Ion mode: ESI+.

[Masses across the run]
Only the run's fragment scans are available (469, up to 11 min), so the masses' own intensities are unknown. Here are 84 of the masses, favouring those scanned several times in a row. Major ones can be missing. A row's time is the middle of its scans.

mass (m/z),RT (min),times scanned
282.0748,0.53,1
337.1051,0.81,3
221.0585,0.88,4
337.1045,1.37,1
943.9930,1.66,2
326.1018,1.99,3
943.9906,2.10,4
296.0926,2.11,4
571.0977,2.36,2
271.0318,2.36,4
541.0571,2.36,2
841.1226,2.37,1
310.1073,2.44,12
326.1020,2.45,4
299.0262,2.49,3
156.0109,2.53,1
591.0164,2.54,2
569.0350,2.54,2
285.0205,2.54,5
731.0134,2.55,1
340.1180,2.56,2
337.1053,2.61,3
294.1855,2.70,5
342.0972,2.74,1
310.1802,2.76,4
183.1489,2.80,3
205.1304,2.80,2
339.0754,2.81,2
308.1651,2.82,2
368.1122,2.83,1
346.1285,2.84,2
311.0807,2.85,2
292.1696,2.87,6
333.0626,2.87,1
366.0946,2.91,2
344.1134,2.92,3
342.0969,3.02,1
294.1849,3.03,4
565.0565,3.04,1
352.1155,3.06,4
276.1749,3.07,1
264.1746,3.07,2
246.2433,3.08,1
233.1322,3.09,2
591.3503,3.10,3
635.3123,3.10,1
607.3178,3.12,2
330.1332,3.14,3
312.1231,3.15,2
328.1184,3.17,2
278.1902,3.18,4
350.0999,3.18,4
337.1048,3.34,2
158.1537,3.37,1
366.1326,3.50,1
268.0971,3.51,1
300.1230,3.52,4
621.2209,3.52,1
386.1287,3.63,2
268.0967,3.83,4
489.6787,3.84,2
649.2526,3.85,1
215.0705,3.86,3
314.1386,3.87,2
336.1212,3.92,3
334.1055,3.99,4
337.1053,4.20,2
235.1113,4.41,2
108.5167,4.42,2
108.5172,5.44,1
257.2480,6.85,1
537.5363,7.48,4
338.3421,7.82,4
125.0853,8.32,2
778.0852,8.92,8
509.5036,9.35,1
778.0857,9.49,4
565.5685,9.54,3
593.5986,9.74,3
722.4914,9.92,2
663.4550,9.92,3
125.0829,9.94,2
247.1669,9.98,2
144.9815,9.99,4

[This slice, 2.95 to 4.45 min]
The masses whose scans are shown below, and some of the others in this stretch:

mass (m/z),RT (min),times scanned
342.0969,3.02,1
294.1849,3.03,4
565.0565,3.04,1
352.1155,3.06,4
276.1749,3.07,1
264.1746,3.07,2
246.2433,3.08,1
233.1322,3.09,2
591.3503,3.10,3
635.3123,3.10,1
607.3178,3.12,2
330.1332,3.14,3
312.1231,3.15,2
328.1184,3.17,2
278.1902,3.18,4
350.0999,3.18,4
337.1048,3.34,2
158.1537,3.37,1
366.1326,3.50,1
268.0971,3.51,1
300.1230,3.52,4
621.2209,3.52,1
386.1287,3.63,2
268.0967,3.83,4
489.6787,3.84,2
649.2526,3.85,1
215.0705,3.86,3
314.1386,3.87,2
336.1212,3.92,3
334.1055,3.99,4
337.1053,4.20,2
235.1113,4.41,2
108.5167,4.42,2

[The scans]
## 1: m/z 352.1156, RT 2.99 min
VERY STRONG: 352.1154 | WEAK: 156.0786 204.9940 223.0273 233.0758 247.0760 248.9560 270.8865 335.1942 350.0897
Best ion formula, uncertain: C18H19NNaO5+. This ion alone may not settle the call.

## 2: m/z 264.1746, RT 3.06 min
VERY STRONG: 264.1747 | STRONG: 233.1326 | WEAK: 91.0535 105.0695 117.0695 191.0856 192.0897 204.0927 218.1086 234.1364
Fragment formulas: 233.1326 C18H17+, 191.0856 C15H11+, 117.0695 C9H9+, 105.0695 C8H9+, 91.0535 C7H7+. Ion formula C19H22N+; adduct and structure open. Confidence 1.00. Likely class: Dibenzocycloheptenes.

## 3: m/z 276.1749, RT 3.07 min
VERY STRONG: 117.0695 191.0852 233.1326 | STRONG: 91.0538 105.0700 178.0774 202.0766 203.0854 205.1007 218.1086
Fragments: 233.1326 C18H17+, 191.0852 C15H11+, 117.0695 C9H9+. Ion formula C20H22N+; adduct and structure open. Confidence 0.92. Likely class: Dibenzocycloheptenes.

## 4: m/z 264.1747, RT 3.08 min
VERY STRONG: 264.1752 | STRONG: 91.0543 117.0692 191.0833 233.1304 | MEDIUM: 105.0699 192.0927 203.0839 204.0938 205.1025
Ion formula C19H22N+; adduct and structure open. A better scan would help confirm this.

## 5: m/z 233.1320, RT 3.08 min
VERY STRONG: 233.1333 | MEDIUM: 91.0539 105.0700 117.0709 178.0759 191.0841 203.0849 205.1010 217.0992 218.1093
Ion formula C18H17+; adduct and structure open. A better scan would help confirm this. Confidence 0.98.

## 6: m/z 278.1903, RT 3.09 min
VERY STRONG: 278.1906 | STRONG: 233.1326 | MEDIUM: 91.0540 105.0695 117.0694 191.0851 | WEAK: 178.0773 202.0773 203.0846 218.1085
Ion formula C20H24N+; adduct and structure open. Confidence 1.00. Likely class: Dibenzocycloheptenes.

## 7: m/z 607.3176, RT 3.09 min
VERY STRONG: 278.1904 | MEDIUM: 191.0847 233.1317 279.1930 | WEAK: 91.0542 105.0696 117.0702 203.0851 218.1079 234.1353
Best ion formula, uncertain: C33H43N4O7+. A better scan would help confirm this. Confidence 0.57.

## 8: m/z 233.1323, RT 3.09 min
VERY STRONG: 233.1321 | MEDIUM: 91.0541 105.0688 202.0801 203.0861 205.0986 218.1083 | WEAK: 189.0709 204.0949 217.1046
Assigned product ions: 203.0861 C16H11+, 105.0688 C8H9+, 91.0541 C7H7+. Ion formula C18H17+; adduct and structure open. Confidence 0.91.

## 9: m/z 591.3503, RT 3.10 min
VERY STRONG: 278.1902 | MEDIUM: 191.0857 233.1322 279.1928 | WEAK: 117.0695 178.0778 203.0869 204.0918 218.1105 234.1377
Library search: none. No confident formula. Fragments with one fitting formula: 117.0695 C9H9+.

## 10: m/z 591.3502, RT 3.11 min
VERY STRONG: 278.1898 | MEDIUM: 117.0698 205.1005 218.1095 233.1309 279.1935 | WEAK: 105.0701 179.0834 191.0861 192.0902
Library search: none. No confident formula. Fragments with one fitting formula: 117.0698 C9H9+, 105.0701 C8H9+.

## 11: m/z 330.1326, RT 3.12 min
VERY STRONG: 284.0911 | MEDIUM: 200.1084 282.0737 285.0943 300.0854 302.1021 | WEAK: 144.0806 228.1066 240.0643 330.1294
Peaks explained: 302.1021 C16H16NO5+, 300.0854 C16H14NO5+, 284.0911 C16H14NO4+, 240.0643 C14H10NO3+, 144.0806 C10H10N+. Likely formula C18H19NO5 ([M+H]+, ion C18H20NO5+). Confidence 0.87.

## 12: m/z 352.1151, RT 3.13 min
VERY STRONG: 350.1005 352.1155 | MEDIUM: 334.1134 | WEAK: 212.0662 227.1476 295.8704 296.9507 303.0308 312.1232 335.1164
Appears at about the same time as scan 11, and the two masses fit one molecule, C18H19NO5, as [M+H]+ there and [M+Na]+ here. So this ion is probably C18H19NNaO5+.

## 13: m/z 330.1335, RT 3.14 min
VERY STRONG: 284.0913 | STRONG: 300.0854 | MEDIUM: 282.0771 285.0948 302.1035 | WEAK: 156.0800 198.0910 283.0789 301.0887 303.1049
Assigned product ions: 302.1035 C16H16NO5+, 300.0854 C16H14NO5+, 284.0913 C16H14NO4+, 282.0771 C16H12NO4+. Likely formula C18H19NO5 ([M+H]+, ion C18H20NO5+). Confidence 0.88.

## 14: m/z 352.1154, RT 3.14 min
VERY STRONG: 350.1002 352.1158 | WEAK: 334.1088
Appears at about the same time as scan 11, and together they fit one molecule, C18H19NO5, as [M+H]+ there and [M+Na]+ here. So this ion is probably C18H19NNaO5+.

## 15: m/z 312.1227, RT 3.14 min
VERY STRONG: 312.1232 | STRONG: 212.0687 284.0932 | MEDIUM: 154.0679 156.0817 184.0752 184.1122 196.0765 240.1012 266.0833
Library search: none. No confident formula. Fragments with one fitting formula: 156.0817 C11H10N+.

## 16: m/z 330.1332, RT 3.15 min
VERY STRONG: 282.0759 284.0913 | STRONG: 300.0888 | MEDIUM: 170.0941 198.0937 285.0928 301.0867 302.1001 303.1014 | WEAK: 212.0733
Peaks explained: 284.0913 C16H14NO4+, 282.0759 C16H12NO4+. Likely formula C18H19NO5 ([M+H]+, ion C18H20NO5+). Confidence 0.86.

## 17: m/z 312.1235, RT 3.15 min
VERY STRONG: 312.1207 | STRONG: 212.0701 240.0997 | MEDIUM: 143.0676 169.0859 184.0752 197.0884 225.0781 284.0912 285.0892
Fragments: 284.0912 C16H14NO4+, 212.0701 C13H10NO2+. Likely formula C18H17NO4 ([M+H]+, ion C18H18NO4+).

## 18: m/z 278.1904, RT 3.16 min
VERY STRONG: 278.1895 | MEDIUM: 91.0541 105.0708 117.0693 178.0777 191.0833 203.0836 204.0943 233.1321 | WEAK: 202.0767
Ion formula C20H24N+; adduct and structure open. A better scan would help confirm this. Confidence 0.97.

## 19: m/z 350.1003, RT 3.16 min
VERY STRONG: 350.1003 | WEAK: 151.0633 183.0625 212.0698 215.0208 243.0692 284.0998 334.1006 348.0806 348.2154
Ion formula C18H17NNaO5+; adduct and structure open. This ion alone may not settle the call.

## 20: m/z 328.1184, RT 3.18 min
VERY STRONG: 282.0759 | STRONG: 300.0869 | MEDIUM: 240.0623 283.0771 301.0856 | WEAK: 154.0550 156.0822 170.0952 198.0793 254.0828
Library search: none. No confident formula. Neutral losses: C2H4 to 300.0869, C2H6O to 282.0759.

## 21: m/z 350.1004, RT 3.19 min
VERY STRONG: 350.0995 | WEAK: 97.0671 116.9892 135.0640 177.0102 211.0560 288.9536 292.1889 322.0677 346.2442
Ion formula C18H17NNaO5+; adduct and structure open. This ion alone may not settle the call.

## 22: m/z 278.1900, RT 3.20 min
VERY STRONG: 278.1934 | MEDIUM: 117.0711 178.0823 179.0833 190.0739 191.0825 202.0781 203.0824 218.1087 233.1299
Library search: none. No confident formula.

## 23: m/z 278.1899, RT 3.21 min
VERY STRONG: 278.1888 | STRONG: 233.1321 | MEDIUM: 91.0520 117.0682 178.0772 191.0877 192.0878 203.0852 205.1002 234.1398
Assigned ions: 233.1321 C18H17+, 205.1002 C16H13+. Ion formula C20H24N+; adduct and structure open.

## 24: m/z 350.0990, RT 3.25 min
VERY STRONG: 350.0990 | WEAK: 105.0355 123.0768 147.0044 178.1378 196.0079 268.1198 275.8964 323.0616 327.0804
Ion formula C18H17NNaO5+; adduct and structure open. This ion alone may not settle the call.

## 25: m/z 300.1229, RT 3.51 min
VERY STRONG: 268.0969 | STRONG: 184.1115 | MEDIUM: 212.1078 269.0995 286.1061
Assigned ions: 286.1061 C16H16NO4+, 268.0969 C16H14NO3+, 212.1078 C14H14NO+, 184.1115 C13H14N+. Likely formula C17H17NO4 ([M+H]+, ion C17H18NO4+). Confidence 0.99. Likely class: Coumarins and derivatives.
Structure candidates for C17H17NO4 [M+H]+, most likely first: COC(=O)c1cc2cc3c4c(c2oc1=O)CCCN4CCC3 (in silico) (20%); none of these (80%)

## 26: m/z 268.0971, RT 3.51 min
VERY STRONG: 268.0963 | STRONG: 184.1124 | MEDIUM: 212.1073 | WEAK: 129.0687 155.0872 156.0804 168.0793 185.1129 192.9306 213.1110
Ion formula C16H14NO3+; adduct and structure open. Confidence 0.94. Likely class: Coumarins and derivatives. A better scan would help confirm this.

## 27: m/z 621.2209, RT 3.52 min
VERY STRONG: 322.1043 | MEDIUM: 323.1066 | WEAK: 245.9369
Elutes with scan 25, and together they fit one molecule, C17H17NO4, as [M+H]+ there and [2M+Na]+ here. So this ion is probably C34H34N2NaO8+.

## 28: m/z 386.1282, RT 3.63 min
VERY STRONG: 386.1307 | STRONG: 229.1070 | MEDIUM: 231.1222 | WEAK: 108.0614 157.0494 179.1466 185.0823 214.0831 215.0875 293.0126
Likely formula C18H19N5O3S ([M+H]+, ion C18H20N5O3S+). A better scan would help confirm this. Confidence 0.75.

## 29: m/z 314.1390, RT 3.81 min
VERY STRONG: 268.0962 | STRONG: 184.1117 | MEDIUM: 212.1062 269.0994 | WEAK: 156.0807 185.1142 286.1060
Peaks explained: 286.1060 C16H16NO4+, 268.0962 C16H14NO3+, 212.1062 C14H14NO+, 184.1117 C13H14N+, 156.0807 C11H10N+. Likely Coumarin 314, CCOC(=O)c1cc2cc3c4c(c2oc1=O)CCCN4CCC3 (C18H19NO4, [M+H]+). Confidence 0.88. Likely class: Coumarins and derivatives.
Structure candidates for C18H19NO4 [M+H]+, most likely first: Coumarin 314, CCOC(=O)c1cc2cc3c4c(c2oc1=O)CCCN4CCC3 (88%); none of these (12%)

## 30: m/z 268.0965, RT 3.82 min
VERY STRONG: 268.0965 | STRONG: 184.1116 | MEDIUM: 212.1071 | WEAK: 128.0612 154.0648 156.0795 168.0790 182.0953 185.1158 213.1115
Assigned ions: 212.1071 C14H14NO+, 184.1116 C13H14N+, 156.0795 C11H10N+. Ion formula C16H14NO3+; adduct and structure open. Confidence 0.99. Likely class: Coumarins and derivatives. May be an in-source fragment.

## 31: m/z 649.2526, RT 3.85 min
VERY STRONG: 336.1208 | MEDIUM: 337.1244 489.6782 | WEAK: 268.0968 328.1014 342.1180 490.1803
Elutes with scan 29, and the two masses fit one molecule, C18H19NO4, as [M+H]+ there and [2M+Na]+ here. The ion is then C36H38N2NaO8+.

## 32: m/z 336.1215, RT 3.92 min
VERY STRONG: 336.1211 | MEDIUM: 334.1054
Elutes with scan 29, and the two masses fit one molecule, C18H19NO4, as [M+H]+ there and [M+Na]+ here. That would make the ion C18H19NNaO4+.

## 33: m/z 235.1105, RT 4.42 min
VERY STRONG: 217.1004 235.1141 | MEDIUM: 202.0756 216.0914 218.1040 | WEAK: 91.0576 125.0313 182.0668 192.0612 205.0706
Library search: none. Tentative formulas, best first: C9H19N2O3S+, score 0.55; C17H15O+, score 0.17. Top candidate: [M+H]+ of C9H18N2O3S. Under C9H19N2O3S+: fragment formulas: 217.1004 C9H17N2O2S+, 91.0576 C4H11S+. Neutral losses: H2O to 217.1004.

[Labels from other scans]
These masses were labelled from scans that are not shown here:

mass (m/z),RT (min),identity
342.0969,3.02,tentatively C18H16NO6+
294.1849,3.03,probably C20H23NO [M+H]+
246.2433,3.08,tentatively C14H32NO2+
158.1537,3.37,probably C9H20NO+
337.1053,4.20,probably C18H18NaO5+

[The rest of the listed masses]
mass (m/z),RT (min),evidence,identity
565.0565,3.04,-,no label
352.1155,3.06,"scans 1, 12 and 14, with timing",probably [M+Na]+ of the molecule that gives 330.1332 (C18H19NO5)
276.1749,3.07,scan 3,C20H22N+
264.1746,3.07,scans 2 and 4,C19H22N+
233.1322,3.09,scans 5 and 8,probably C18H17+
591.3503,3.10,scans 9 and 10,no label
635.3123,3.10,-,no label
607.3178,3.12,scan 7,tentatively C33H43N4O7+
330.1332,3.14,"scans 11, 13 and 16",probably C18H19NO5 [M+H]+
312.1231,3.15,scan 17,probably C18H17NO4 [M+H]+
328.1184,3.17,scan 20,no label
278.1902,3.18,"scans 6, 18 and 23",C20H24N+
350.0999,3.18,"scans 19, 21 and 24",probably C18H17NNaO5+
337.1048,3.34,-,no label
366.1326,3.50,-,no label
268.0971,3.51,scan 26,probably C16H14NO3+
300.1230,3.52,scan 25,probably C17H17NO4 [M+H]+
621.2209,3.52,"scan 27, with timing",probably [2M+Na]+ of the molecule that gives 300.1230 (C17H17NO4)
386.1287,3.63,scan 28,probably C18H19N5O3S [M+H]+
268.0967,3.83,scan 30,C16H14NO3+
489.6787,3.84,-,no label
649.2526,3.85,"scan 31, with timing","probably [2M+Na]+ of the molecule that gives 314.1386 (likely Coumarin 314), usually a lab contaminant"
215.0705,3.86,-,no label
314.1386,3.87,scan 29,"likely Coumarin 314, C18H19NO4 [M+H]+, usually a lab contaminant"
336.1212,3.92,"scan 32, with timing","probably [M+Na]+ of the molecule that gives 314.1386 (likely Coumarin 314), usually a lab contaminant"
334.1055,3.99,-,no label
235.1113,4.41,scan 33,no label
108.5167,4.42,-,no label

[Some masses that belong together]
- At 3.14 min, 2 masses probably come from one molecule, C18H19NO5: 330.1332 [M+H]+ and 352.1155 [M+Na]+.
- At 3.52 min, 2 masses probably come from one molecule, C17H17NO4: 300.1230 [M+H]+ and 621.2209 [2M+Na]+.
- At 3.87 min, 3 masses probably come from one molecule, likely Coumarin 314 (C18H19NO4), usually a lab contaminant: 314.1386 [M+H]+, 336.1212 [M+Na]+ and 649.2526 [2M+Na]+.